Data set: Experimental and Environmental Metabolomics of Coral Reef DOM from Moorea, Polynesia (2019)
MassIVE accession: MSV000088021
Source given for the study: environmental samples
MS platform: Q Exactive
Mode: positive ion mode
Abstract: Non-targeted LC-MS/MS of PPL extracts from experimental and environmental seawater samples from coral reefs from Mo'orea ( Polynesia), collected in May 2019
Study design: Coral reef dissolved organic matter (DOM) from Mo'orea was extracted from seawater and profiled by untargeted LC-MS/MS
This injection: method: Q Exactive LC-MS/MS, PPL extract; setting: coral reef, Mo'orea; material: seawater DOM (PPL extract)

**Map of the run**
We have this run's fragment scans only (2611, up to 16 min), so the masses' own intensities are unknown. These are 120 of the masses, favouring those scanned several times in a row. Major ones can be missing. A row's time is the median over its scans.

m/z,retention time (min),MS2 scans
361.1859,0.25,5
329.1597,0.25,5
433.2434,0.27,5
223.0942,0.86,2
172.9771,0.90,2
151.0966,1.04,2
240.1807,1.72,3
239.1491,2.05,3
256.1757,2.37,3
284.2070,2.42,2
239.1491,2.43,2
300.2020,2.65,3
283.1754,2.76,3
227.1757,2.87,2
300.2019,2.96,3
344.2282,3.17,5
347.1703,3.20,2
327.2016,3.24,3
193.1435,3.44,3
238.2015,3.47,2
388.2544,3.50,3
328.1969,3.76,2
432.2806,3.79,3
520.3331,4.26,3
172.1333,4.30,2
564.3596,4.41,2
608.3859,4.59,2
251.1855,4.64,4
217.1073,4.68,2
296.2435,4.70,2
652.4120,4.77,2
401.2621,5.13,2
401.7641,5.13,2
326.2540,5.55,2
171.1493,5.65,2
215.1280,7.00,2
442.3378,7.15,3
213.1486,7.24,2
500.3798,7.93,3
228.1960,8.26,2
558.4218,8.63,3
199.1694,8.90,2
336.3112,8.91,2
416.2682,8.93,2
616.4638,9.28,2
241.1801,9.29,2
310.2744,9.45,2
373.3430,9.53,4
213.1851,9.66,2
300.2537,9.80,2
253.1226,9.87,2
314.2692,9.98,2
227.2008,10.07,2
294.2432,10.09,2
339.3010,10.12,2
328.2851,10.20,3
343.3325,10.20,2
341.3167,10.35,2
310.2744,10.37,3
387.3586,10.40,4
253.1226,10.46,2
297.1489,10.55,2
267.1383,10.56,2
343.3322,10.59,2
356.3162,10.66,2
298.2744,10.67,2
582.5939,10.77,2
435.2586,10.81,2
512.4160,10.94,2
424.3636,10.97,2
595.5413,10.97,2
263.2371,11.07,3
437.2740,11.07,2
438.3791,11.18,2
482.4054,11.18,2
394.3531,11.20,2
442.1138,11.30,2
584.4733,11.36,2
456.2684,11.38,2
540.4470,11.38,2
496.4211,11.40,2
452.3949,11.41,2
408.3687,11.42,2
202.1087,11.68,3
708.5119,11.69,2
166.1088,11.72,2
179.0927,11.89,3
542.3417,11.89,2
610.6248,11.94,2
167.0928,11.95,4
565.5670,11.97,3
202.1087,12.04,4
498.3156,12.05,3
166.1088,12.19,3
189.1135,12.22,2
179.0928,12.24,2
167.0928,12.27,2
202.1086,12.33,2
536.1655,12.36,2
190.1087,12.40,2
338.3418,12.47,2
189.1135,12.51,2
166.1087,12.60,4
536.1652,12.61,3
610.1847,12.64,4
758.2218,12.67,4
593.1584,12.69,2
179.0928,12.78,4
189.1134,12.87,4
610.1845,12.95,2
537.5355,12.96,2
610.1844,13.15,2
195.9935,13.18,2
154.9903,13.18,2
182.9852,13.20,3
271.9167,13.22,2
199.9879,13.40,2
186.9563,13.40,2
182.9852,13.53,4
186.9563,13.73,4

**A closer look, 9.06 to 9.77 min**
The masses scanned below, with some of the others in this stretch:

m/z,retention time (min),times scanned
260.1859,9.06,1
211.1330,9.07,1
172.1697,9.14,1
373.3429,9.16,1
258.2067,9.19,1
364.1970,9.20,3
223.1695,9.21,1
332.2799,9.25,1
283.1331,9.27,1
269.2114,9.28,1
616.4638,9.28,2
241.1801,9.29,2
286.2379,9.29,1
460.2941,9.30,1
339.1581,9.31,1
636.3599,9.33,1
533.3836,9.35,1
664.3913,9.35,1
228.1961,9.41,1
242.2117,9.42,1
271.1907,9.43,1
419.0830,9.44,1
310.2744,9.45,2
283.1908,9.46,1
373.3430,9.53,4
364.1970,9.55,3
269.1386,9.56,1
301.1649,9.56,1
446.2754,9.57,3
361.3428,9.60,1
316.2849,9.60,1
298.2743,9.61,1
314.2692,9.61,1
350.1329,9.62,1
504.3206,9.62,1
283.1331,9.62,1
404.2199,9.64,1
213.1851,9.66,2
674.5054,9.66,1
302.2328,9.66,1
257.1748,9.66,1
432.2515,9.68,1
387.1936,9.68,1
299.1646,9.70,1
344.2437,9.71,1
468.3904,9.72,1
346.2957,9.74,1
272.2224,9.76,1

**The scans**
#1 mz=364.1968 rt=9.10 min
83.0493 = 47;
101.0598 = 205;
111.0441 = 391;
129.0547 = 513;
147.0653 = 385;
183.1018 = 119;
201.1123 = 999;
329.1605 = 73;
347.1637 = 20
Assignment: [M+NH4]+ of C16H26O8; a weak lead is 6-[4-(5-carboxypentanoyloxy)butoxy]-6-oxohexanoic acid, O=C(O)CCCCC(=O)OCCCCOC(=O)CCCCC(=O)O or something close to it.
Peaks: 329.1605 = C16H25O7+ loss of H2O + NH3 | 201.1123 = C10H17O4+ loss of C6H13NO4 | 183.1018 = C10H15O3+ loss of C6H15NO5 | 147.0653 = C6H11O4+ | 129.0547 = C6H9O3+ | 111.0441 = C6H7O2+ | 101.0598 = C5H9O2+ | 83.0493 = C5H7O+
Ranked candidates for C16H26O8 [M+NH4]+: 6-[4-(5-carboxypentanoyloxy)butoxy]-6-oxohexanoic acid, O=C(O)CCCCC(=O)OCCCCOC(=O)CCCCC(=O)O (0.41) | 6-[3-(5-carboxypentanoyloxy)butoxy]-6-oxohexanoic acid, CC(CCOC(=O)CCCCC(=O)O)OC(=O)CCCCC(=O)O (0.15) | other (0.44)

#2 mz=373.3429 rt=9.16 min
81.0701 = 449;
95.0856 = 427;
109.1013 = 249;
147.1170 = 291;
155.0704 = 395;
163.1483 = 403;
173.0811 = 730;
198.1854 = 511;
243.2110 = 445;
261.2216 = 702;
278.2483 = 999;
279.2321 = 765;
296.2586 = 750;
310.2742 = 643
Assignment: Best ion formula, uncertain: C21H45N2O3+. This ion alone may not settle the call.
Peaks: 310.2742 = C19H36NO2+ | 296.2586 = C18H34NO2+ | 278.2483 = C18H32NO+ | 198.1854 = C12H24NO+ loss of C9H21NO2 | 163.1483 = C12H19+ | 155.0704 = C8H11O3+ | 147.1170 = C11H15+ | 109.1013 = C8H13+ | 95.0856 = C7H11+ | 81.0701 = C6H9+

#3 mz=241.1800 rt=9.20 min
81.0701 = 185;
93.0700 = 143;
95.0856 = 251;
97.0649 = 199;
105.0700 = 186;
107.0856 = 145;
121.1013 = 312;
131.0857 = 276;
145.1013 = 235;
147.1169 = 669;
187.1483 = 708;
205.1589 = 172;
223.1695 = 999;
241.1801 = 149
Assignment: Ion formula C14H25O3+; adduct and structure open.
Peaks: 241.1801 = precursor | 223.1695 = C14H23O2+ loss of H2O | 205.1589 = C14H21O+ loss of 2 H2O | 187.1483 = C14H19+ loss of 3 H2O | 147.1169 = C11H15+ | 145.1013 = C11H13+ | 131.0857 = C10H11+ | 121.1013 = C9H13+ loss of C5H12O3 | 107.0856 = C8H11+ loss of C6H14O3 | 105.0700 = C8H9+ | 97.0649 = C6H9O+ loss of C8H16O2 | 95.0856 = C7H11+ loss of C7H14O3 | 93.0700 = C7H9+ loss of C7H16O3 | 81.0701 = C6H9+ loss of C8H16O3

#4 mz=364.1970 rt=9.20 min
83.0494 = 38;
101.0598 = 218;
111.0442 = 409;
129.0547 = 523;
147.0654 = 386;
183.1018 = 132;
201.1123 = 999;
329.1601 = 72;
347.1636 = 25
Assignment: [M+NH4]+ of C16H26O8; a weak lead is 6-[4-(5-carboxypentanoyloxy)butoxy]-6-oxohexanoic acid, O=C(O)CCCCC(=O)OCCCCOC(=O)CCCCC(=O)O or something close to it. Class: Carboxylic acids and derivatives.
Peaks: 329.1601 = C16H25O7+ loss of H2O + NH3 | 201.1123 = C10H17O4+ loss of C6H13NO4 | 183.1018 = C10H15O3+ loss of C6H15NO5 | 147.0654 = C6H11O4+ | 129.0547 = C6H9O3+ | 111.0442 = C6H7O2+ | 101.0598 = C5H9O2+
Ranked candidates for C16H26O8 [M+NH4]+: 6-[4-(5-carboxypentanoyloxy)butoxy]-6-oxohexanoic acid, O=C(O)CCCCC(=O)OCCCCOC(=O)CCCCC(=O)O (0.41) | 6-[3-(5-carboxypentanoyloxy)butoxy]-6-oxohexanoic acid, CC(CCOC(=O)CCCCC(=O)O)OC(=O)CCCCC(=O)O (0.15) | other (0.44)

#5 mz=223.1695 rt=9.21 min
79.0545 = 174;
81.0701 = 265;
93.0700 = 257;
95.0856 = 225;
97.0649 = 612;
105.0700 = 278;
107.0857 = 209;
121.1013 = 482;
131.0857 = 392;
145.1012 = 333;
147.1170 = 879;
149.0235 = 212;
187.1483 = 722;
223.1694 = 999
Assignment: Ion formula C14H23O2+; adduct and structure open.
Peaks: 223.1694 = precursor | 187.1483 = C14H19+ loss of 2 H2O | 147.1170 = C11H15+ loss of C3H8O2 | 145.1012 = C11H13+ | 121.1013 = C9H13+ loss of C5H10O2 | 107.0857 = C8H11+ loss of C6H12O2 | 105.0700 = C8H9+ loss of C6H14O2 | 97.0649 = C6H9O+ loss of C8H14O | 95.0856 = C7H11+ loss of C7H12O2 | 93.0700 = C7H9+ loss of C7H14O2 | 81.0701 = C6H9+ loss of C8H14O2 | 79.0545 = C6H7+ loss of C8H16O2

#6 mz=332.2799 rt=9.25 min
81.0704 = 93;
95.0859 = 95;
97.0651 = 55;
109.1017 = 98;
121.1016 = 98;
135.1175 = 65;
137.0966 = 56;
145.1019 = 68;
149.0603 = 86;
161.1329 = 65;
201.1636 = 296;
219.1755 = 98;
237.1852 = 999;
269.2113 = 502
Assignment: Ion formula C18H38NO4+; adduct and structure open.
Peaks: 269.2113 = C16H29O3+ | 237.1852 = C15H25O2+ | 219.1755 = C15H23O+ | 201.1636 = C15H21+ | 161.1329 = C12H17+ | 145.1019 = C11H13+ | 137.0966 = C9H13O+ | 135.1175 = C10H15+ | 121.1016 = C9H13+ | 109.1017 = C8H13+ | 97.0651 = C6H9O+ | 95.0859 = C7H11+ | 81.0704 = C6H9+

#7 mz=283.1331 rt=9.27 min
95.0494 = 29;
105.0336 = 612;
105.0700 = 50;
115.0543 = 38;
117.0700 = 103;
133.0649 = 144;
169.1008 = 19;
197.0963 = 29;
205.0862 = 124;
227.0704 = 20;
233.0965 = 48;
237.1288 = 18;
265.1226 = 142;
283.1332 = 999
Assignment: Ion formula C18H19O3+; adduct and structure open.
Peaks: 283.1332 = precursor | 265.1226 = C18H17O2+ loss of H2O | 233.0965 = C17H13O+ | 205.0862 = C12H13O3+ loss of C6H6 | 197.0963 = C14H13O+ loss of C4H6O2 | 133.0649 = C9H9O+ loss of C9H10O2 | 117.0700 = C9H9+ loss of C9H10O3 | 115.0543 = C9H7+ loss of C9H12O3 | 105.0700 = C8H9+ loss of C10H10O3 | 105.0336 = C7H5O+ loss of C11H14O2 | 95.0494 = C6H7O+ loss of C12H12O2

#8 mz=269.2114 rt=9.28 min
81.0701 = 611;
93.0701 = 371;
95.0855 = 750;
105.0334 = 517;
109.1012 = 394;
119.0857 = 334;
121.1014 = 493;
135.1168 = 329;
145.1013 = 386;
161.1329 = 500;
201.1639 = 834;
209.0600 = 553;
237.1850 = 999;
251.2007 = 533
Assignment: Ion formula C16H29O3+; adduct and structure open.
Peaks: 251.2007 = C16H27O2+ loss of H2O | 237.1850 = C15H25O2+ loss of CH4O | 201.1639 = C15H21+ | 145.1013 = C11H13+ | 135.1168 = C10H15+ loss of C6H14O3 | 121.1014 = C9H13+ loss of C7H16O3 | 119.0857 = C9H11+ | 109.1012 = C8H13+ loss of C8H16O3 | 105.0334 = C7H5O+ | 95.0855 = C7H11+ loss of C9H18O3 | 93.0701 = C7H9+ loss of C9H20O3 | 81.0701 = C6H9+ loss of C10H20O3

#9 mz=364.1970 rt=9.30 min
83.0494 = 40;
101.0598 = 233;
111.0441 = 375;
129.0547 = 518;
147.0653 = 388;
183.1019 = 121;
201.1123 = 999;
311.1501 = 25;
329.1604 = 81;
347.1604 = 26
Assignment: [M+NH4]+ of C16H26O8; a weak lead is 6-[4-(5-carboxypentanoyloxy)butoxy]-6-oxohexanoic acid, O=C(O)CCCCC(=O)OCCCCOC(=O)CCCCC(=O)O or something close to it. Class: Carboxylic acids and derivatives.
Peaks: 329.1604 = C16H25O7+ loss of H2O + NH3 | 201.1123 = C10H17O4+ loss of C6H13NO4 | 183.1019 = C10H15O3+ loss of C6H15NO5 | 147.0653 = C6H11O4+ | 129.0547 = C6H9O3+ | 111.0441 = C6H7O2+ | 101.0598 = C5H9O2+
Ranked candidates for C16H26O8 [M+NH4]+: 6-[4-(5-carboxypentanoyloxy)butoxy]-6-oxohexanoic acid, O=C(O)CCCCC(=O)OCCCCOC(=O)CCCCC(=O)O (0.41) | 6-[3-(5-carboxypentanoyloxy)butoxy]-6-oxohexanoic acid, CC(CCOC(=O)CCCCC(=O)O)OC(=O)CCCCC(=O)O (0.15) | other (0.44)

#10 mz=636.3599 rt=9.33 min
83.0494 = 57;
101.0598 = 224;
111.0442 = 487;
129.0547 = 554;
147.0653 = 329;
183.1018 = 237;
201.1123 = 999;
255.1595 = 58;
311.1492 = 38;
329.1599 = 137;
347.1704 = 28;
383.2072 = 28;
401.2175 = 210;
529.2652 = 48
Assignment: Ion C30H54NO13+, likely [M+NH4]+ of C30H50O13; structure open.
Peaks: 401.2175 = C20H33O8+ | 329.1599 = C16H25O7+ | 255.1595 = C14H23O4+ | 201.1123 = C10H17O4+ | 183.1018 = C10H15O3+ | 147.0653 = C6H11O4+ | 129.0547 = C6H9O3+ | 111.0442 = C6H7O2+ | 101.0598 = C5H9O2+ | 83.0494 = C5H7O+
Ranked candidates for C30H50O13 [M+NH4]+: O=C(O)CCCCC(=O)OCCCCOC(=O)CCCCC(=O)OCCCCOC(=O)CCCCC(=O)OCCCCO (in silico) (0.19) | other (0.81)

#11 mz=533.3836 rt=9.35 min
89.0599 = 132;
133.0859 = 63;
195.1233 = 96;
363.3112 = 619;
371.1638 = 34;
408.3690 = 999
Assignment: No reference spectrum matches. No formula scored well. By mass alone: 133.0859 C6H13O3+, 89.0599 C4H9O2+.

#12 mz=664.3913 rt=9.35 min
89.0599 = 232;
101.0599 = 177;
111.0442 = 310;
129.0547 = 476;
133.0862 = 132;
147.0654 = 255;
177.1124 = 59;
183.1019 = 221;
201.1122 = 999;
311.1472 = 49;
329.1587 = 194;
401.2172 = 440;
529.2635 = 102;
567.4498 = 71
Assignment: Ion C32H58NO13+, likely [M+NH4]+ of C32H54O13; structure open.
Peaks: 401.2172 = C20H33O8+ | 201.1122 = C10H17O4+ | 183.1019 = C10H15O3+ | 177.1124 = C8H17O4+ | 147.0654 = C6H11O4+ | 133.0862 = C6H13O3+ | 129.0547 = C6H9O3+ | 111.0442 = C6H7O2+ | 101.0599 = C5H9O2+ | 89.0599 = C4H9O2+

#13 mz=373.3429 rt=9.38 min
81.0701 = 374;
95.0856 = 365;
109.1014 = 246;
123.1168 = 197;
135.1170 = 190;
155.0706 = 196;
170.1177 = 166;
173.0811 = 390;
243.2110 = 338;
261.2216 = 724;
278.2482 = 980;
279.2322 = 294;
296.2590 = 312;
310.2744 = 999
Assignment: Best ion formula, uncertain: C21H45N2O3+. This ion alone may not settle the call.
Peaks: 310.2744 = C19H36NO2+ | 296.2590 = C18H34NO2+ | 278.2482 = C18H32NO+ | 170.1177 = C9H16NO2+ | 155.0706 = C8H11O3+ | 135.1170 = C10H15+ | 123.1168 = C9H15+ | 109.1014 = C8H13+ | 95.0856 = C7H11+ | 81.0701 = C6H9+

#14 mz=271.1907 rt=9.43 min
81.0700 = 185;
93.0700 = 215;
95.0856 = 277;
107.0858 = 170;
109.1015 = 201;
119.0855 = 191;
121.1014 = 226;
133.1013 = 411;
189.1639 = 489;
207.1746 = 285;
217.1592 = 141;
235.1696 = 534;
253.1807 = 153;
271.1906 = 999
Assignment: Ion C15H27O4+, likely [M+H]+ of C15H26O4; structure open. Class: Fatty Acyls.
Peaks: 271.1906 = precursor | 253.1807 = C15H25O3+ loss of H2O | 235.1696 = C15H23O2+ loss of 2 H2O | 217.1592 = C15H21O+ loss of 3 H2O | 207.1746 = C14H23O+ loss of CH2O2 + H2O | 189.1639 = C14H21+ | 133.1013 = C10H13+ | 121.1014 = C9H13+ loss of C6H14O4 | 119.0855 = C9H11+ | 109.1015 = C8H13+ loss of C7H14O4 | 107.0858 = C8H11+ loss of C7H16O4 | 95.0856 = C7H11+ loss of C8H16O4 | 93.0700 = C7H9+ loss of C8H18O4 | 81.0700 = C6H9+ loss of C9H18O4

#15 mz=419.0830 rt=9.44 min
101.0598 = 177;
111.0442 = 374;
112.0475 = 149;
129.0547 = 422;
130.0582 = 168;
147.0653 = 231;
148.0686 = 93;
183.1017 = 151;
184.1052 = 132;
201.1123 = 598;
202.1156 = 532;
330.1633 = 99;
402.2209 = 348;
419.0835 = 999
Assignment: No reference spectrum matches. No formula scored well. By mass alone: 147.0653 C6H11O4+, 129.0547 C6H9O3+, 111.0442 C6H7O2+, 101.0598 C5H9O2+.

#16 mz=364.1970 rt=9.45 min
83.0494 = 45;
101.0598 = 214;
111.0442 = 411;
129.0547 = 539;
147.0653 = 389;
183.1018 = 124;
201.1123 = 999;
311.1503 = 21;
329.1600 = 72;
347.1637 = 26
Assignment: [M+NH4]+ of C16H26O8; a weak lead is 6-[4-(5-carboxypentanoyloxy)butoxy]-6-oxohexanoic acid, O=C(O)CCCCC(=O)OCCCCOC(=O)CCCCC(=O)O or something close to it. Class: Carboxylic acids and derivatives.
Peaks: 329.1600 = C16H25O7+ loss of H2O + NH3 | 201.1123 = C10H17O4+ loss of C6H13NO4 | 183.1018 = C10H15O3+ loss of C6H15NO5 | 147.0653 = C6H11O4+ | 129.0547 = C6H9O3+ | 111.0442 = C6H7O2+ | 101.0598 = C5H9O2+ | 83.0494 = C5H7O+
Ranked candidates for C16H26O8 [M+NH4]+: 6-[4-(5-carboxypentanoyloxy)butoxy]-6-oxohexanoic acid, O=C(O)CCCCC(=O)OCCCCOC(=O)CCCCC(=O)O (0.41) | 6-[3-(5-carboxypentanoyloxy)butoxy]-6-oxohexanoic acid, CC(CCOC(=O)CCCCC(=O)O)OC(=O)CCCCC(=O)O (0.15) | other (0.44)

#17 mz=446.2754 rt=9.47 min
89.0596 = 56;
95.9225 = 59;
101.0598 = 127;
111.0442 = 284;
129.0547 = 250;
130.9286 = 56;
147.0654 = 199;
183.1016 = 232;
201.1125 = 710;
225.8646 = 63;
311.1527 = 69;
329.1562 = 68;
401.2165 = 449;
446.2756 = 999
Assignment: Best ion formula, uncertain: C22H40NO8+.
Peaks: 446.2756 = precursor | 401.2165 = C20H33O8+ loss of C2H7N | 201.1125 = C10H17O4+ | 183.1016 = C10H15O3+ | 147.0654 = C6H11O4+ | 129.0547 = C6H9O3+ | 111.0442 = C6H7O2+ | 101.0598 = C5H9O2+ | 89.0596 = C4H9O2+

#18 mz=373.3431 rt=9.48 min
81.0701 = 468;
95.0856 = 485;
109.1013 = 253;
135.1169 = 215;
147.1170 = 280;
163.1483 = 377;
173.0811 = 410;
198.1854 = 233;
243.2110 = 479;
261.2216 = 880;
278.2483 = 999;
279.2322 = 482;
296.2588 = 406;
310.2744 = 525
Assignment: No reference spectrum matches. Formula candidates: C21H45N2O3+, score 0.14. By mass alone: 173.0811 C8H13O4+, 163.1483 C12H19+, 147.1170 C11H15+, 135.1169 C10H15+, 109.1013 C8H13+, 95.0856 C7H11+, 81.0701 C6H9+.

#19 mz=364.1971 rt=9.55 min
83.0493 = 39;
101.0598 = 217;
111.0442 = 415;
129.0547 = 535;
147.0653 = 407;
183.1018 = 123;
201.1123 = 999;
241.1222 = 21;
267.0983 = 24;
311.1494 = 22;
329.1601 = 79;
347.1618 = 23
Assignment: [M+NH4]+ of C16H26O8; a weak lead is 6-[4-(5-carboxypentanoyloxy)butoxy]-6-oxohexanoic acid, O=C(O)CCCCC(=O)OCCCCOC(=O)CCCCC(=O)O or something close to it.
Peaks: 329.1601 = C16H25O7+ loss of H2O + NH3 | 201.1123 = C10H17O4+ loss of C6H13NO4 | 183.1018 = C10H15O3+ loss of C6H15NO5 | 147.0653 = C6H11O4+ | 129.0547 = C6H9O3+ | 111.0442 = C6H7O2+ | 101.0598 = C5H9O2+
Ranked candidates for C16H26O8 [M+NH4]+: 6-[4-(5-carboxypentanoyloxy)butoxy]-6-oxohexanoic acid, O=C(O)CCCCC(=O)OCCCCOC(=O)CCCCC(=O)O (0.41) | 6-[3-(5-carboxypentanoyloxy)butoxy]-6-oxohexanoic acid, CC(CCOC(=O)CCCCC(=O)O)OC(=O)CCCCC(=O)O (0.15) | other (0.44)

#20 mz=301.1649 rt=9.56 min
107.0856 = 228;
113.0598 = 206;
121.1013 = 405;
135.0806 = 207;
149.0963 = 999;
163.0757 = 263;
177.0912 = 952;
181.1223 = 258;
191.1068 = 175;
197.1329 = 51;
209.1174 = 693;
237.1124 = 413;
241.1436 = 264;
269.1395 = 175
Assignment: Ion C15H25O6+, likely [M+H]+ of C15H24O6; structure open.
Peaks: 269.1395 = C14H21O5+ loss of CH4O | 241.1436 = C13H21O4+ loss of C2H4O2 | 237.1124 = C13H17O4+ | 209.1174 = C12H17O3+ loss of C3H8O3 | 191.1068 = C12H15O2+ | 181.1223 = C11H17O2+ loss of C4H8O4 | 163.0757 = C10H11O2+ | 149.0963 = C10H13O+ loss of C5H12O5 | 135.0806 = C9H11O+ loss of C6H14O5 | 121.1013 = C9H13+ loss of C6H12O6 | 113.0598 = C6H9O2+ loss of C9H16O4 | 107.0856 = C8H11+ loss of C7H14O6

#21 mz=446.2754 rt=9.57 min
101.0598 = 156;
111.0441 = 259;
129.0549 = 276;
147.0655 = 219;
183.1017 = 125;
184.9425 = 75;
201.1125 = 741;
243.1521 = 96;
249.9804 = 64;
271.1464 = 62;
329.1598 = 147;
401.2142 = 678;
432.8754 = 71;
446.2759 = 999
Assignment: Best ion formula, uncertain: C22H40NO8+. May be an in-source fragment.
Peaks: 446.2759 = precursor | 329.1598 = C16H25O7+ loss of C6H15NO | 201.1125 = C10H17O4+ | 183.1017 = C10H15O3+ | 147.0655 = C6H11O4+ | 129.0549 = C6H9O3+ | 111.0441 = C6H7O2+ | 101.0598 = C5H9O2+

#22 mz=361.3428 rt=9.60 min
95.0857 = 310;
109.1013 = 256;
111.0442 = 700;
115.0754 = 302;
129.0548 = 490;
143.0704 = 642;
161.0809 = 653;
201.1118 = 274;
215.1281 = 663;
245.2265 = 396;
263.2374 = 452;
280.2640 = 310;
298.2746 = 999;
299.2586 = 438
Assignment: Best ion formula, uncertain: C20H45N2O3+. This ion alone may not settle the call.
Peaks: 298.2746 = C18H36NO2+ | 280.2640 = C18H34NO+ | 143.0704 = C7H11O3+ | 129.0548 = C6H9O3+ | 115.0754 = C6H11O2+ | 111.0442 = C6H7O2+ | 109.1013 = C8H13+ | 95.0857 = C7H11+

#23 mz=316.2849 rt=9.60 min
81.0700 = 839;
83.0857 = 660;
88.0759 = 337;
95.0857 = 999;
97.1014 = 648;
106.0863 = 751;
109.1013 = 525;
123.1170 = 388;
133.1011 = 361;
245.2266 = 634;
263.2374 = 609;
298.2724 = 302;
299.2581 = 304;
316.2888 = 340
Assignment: Ion formula C18H38NO3+; adduct and structure open.
Peaks: 299.2581 = C18H35O3+ loss of NH3 | 263.2374 = C18H31O+ loss of 2 H2O + NH3 | 245.2266 = C18H29+ | 133.1011 = C10H13+ | 123.1170 = C9H15+ | 109.1013 = C8H13+ | 97.1014 = C7H13+ | 95.0857 = C7H11+ | 83.0857 = C6H11+ | 81.0700 = C6H9+

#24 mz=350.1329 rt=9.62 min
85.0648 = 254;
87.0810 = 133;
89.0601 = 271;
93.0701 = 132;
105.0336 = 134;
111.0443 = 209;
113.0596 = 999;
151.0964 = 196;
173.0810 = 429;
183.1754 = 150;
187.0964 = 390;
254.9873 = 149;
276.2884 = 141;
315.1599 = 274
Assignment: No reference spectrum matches. No formula scored well. By mass alone: 173.0810 C8H13O4+, 151.0964 C6H15O4+, 113.0596 C6H9O2+, 111.0443 C6H7O2+, 93.0701 C7H9+, 89.0601 C4H9O2+, 87.0810 C5H11O+, 85.0648 C5H9O+.

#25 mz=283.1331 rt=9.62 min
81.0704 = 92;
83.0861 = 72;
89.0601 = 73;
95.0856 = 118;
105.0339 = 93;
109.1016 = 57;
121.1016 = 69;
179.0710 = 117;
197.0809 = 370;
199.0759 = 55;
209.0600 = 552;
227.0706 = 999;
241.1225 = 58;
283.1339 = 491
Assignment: Ion C18H19O3+, likely [M+H]+ of C18H18O3; structure open.
Peaks: 283.1339 = precursor | 241.1225 = C16H17O2+ loss of C2H2O | 227.0706 = C14H11O3+ loss of C4H8 | 209.0600 = C14H9O2+ loss of C4H10O | 199.0759 = C13H11O2+ loss of C5H8O | 179.0710 = C10H11O3+ loss of C8H8 | 121.1016 = C9H13+ loss of C9H6O3 | 109.1016 = C8H13+ loss of C10H6O3 | 105.0339 = C7H5O+ loss of C11H14O2 | 95.0856 = C7H11+ loss of C11H8O3 | 83.0861 = C6H11+ | 81.0704 = C6H9+

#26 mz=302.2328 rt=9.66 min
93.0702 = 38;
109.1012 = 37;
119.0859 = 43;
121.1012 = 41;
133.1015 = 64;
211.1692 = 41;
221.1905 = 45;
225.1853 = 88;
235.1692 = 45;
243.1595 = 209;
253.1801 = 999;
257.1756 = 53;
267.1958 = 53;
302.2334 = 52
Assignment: Ion C16H32NO4+, likely [M+NH4]+ of C16H28O4; structure open.
Peaks: 302.2334 = precursor | 267.1958 = C16H27O3+ loss of H2O + NH3 | 257.1756 = C14H25O4+ loss of C2H7N | 253.1801 = C15H25O3+ | 243.1595 = C13H23O4+ loss of C3H9N | 235.1692 = C15H23O2+ | 225.1853 = C14H25O2+ loss of C2H7NO2 | 221.1905 = C15H25O+ | 211.1692 = C13H23O2+ loss of C3H9NO2 | 133.1015 = C10H13+ | 121.1012 = C9H13+ | 119.0859 = C9H11+

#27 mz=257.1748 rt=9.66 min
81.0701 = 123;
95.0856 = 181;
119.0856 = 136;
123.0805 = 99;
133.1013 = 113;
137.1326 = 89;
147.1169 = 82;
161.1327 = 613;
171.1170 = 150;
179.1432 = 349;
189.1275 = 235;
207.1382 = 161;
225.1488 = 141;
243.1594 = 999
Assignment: Ion formula C14H25O4+; adduct and structure open.
Peaks: 243.1594 = C13H23O4+ loss of CH2 | 225.1488 = C13H21O3+ loss of CH4O | 207.1382 = C13H19O2+ | 189.1275 = C13H17O+ | 179.1432 = C12H19O+ loss of C2H6O3 | 171.1170 = C13H15+ | 161.1327 = C12H17+ | 147.1169 = C11H15+ | 137.1326 = C10H17+ loss of C4H8O4 | 133.1013 = C10H13+ | 123.0805 = C8H11O+ loss of C6H14O3 | 119.0856 = C9H11+ | 95.0856 = C7H11+ loss of C7H14O4 | 81.0701 = C6H9+ loss of C8H16O4

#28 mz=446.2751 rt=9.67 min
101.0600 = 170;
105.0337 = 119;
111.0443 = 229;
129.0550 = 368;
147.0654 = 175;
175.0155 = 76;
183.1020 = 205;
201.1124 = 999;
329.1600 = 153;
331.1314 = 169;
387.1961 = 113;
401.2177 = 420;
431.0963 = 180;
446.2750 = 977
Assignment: Best ion formula, uncertain: C22H40NO8+. May be an in-source fragment.
Peaks: 446.2750 = precursor | 401.2177 = C20H33O8+ loss of C2H7N | 329.1600 = C16H25O7+ loss of C6H15NO | 201.1124 = C10H17O4+ | 183.1020 = C10H15O3+ | 147.0654 = C6H11O4+ | 129.0550 = C6H9O3+ | 111.0443 = C6H7O2+ | 105.0337 = C7H5O+ | 101.0600 = C5H9O2+

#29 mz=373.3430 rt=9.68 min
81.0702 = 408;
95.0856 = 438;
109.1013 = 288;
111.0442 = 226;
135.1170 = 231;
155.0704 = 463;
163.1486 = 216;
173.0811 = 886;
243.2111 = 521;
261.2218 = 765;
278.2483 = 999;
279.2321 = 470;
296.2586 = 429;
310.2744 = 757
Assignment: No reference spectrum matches. No formula scored well. By mass alone: 173.0811 C8H13O4+, 163.1486 C12H19+, 155.0704 C8H11O3+, 135.1170 C10H15+, 111.0442 C6H7O2+, 109.1013 C8H13+, 95.0856 C7H11+, 81.0702 C6H9+.

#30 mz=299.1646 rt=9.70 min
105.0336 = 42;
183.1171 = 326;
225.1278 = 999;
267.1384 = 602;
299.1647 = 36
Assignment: Ion C19H23O3+, likely [M+H]+ of C19H22O3; structure open.
Peaks: 299.1647 = precursor | 267.1384 = C18H19O2+ loss of CH4O | 225.1278 = C16H17O+ loss of C3H6O2 | 183.1171 = C14H15+ loss of C5H8O3 | 105.0336 = C7H5O+ loss of C12H18O2

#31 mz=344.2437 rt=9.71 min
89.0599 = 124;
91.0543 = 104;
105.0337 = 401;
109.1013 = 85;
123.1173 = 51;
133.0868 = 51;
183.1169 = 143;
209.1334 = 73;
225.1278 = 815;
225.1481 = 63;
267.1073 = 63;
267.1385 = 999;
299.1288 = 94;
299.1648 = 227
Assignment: Ion formula C18H34NO5+; adduct and structure open. A better scan would help confirm this. Much of the strong signal is not assigned to this ion.

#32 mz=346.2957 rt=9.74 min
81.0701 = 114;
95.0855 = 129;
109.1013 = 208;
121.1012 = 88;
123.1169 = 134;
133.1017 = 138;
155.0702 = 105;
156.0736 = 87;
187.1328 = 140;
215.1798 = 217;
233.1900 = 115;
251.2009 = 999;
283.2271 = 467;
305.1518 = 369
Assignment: Ion C19H40NO4+, likely [M+NH4]+ of C19H36O4; structure open. Class: Fatty Acyls.
Peaks: 283.2271 = C17H31O3+ | 251.2009 = C16H27O2+ | 233.1900 = C16H25O+ | 215.1798 = C16H23+ | 187.1328 = C10H19O3+ loss of C9H21NO | 155.0702 = C8H11O3+ | 133.1017 = C10H13+ | 123.1169 = C9H15+ | 121.1012 = C9H13+ | 109.1013 = C8H13+ | 95.0855 = C7H11+ | 81.0701 = C6H9+

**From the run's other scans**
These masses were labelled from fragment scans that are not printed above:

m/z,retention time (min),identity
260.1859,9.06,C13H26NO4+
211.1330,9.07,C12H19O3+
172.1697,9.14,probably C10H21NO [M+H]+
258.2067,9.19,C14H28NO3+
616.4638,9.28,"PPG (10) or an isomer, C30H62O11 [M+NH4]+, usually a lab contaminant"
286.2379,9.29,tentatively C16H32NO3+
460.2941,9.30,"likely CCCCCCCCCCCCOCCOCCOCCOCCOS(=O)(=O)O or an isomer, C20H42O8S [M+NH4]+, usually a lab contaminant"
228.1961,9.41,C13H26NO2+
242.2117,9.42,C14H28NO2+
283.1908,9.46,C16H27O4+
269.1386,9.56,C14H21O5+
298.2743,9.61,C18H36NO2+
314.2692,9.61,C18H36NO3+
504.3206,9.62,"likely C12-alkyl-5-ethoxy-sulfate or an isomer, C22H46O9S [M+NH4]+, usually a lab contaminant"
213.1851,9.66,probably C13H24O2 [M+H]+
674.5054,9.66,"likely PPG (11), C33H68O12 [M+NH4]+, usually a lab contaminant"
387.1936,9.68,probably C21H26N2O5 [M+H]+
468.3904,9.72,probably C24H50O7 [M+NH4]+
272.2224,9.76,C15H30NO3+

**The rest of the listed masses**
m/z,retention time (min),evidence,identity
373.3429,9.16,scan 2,tentatively C21H45N2O3+
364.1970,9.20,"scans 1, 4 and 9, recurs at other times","tentatively 6-[4-(5-carboxypentanoyloxy)butoxy]-6-oxohexanoic acid or an isomer, C16H26O8 [M+NH4]+, usually a lab contaminant (perhaps background, or a peak's tail)"
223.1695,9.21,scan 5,C14H23O2+
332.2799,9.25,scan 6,C18H38NO4+
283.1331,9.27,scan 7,C18H19O3+
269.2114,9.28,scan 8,C16H29O3+
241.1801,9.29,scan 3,C14H25O3+
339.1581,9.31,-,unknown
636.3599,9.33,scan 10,probably C30H50O13 [M+NH4]+
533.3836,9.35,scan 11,unknown
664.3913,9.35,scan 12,probably C32H54O13 [M+NH4]+
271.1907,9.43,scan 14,probably C15H26O4 [M+H]+
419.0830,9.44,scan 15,unknown
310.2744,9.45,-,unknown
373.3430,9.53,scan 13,tentatively C21H45N2O3+
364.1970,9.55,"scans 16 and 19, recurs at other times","tentatively 6-[4-(5-carboxypentanoyloxy)butoxy]-6-oxohexanoic acid or an isomer, C16H26O8 [M+NH4]+, usually a lab contaminant (perhaps background, or a peak's tail)"
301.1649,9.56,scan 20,probably C15H24O6 [M+H]+
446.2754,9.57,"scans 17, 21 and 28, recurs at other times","tentatively C22H40NO8+ (perhaps background, or a peak's tail)"
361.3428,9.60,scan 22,tentatively C20H45N2O3+
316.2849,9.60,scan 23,C18H38NO3+
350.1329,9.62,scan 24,unknown
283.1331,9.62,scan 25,probably C18H18O3 [M+H]+
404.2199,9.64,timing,probably [M+NH4]+ of the molecule that gives 387.1936 (C21H26N2O5)
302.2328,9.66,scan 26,probably C16H28O4 [M+NH4]+
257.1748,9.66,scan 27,C14H25O4+
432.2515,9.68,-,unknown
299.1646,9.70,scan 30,probably C19H22O3 [M+H]+
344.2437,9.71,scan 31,probably C18H34NO5+ (the spectrum may be mixed)
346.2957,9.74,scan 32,probably C19H36O4 [M+NH4]+

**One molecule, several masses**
- At 9.68 min, 2 masses probably come from one molecule, C21H26N2O5: 387.1936 [M+H]+ and 404.2199 [M+NH4]+.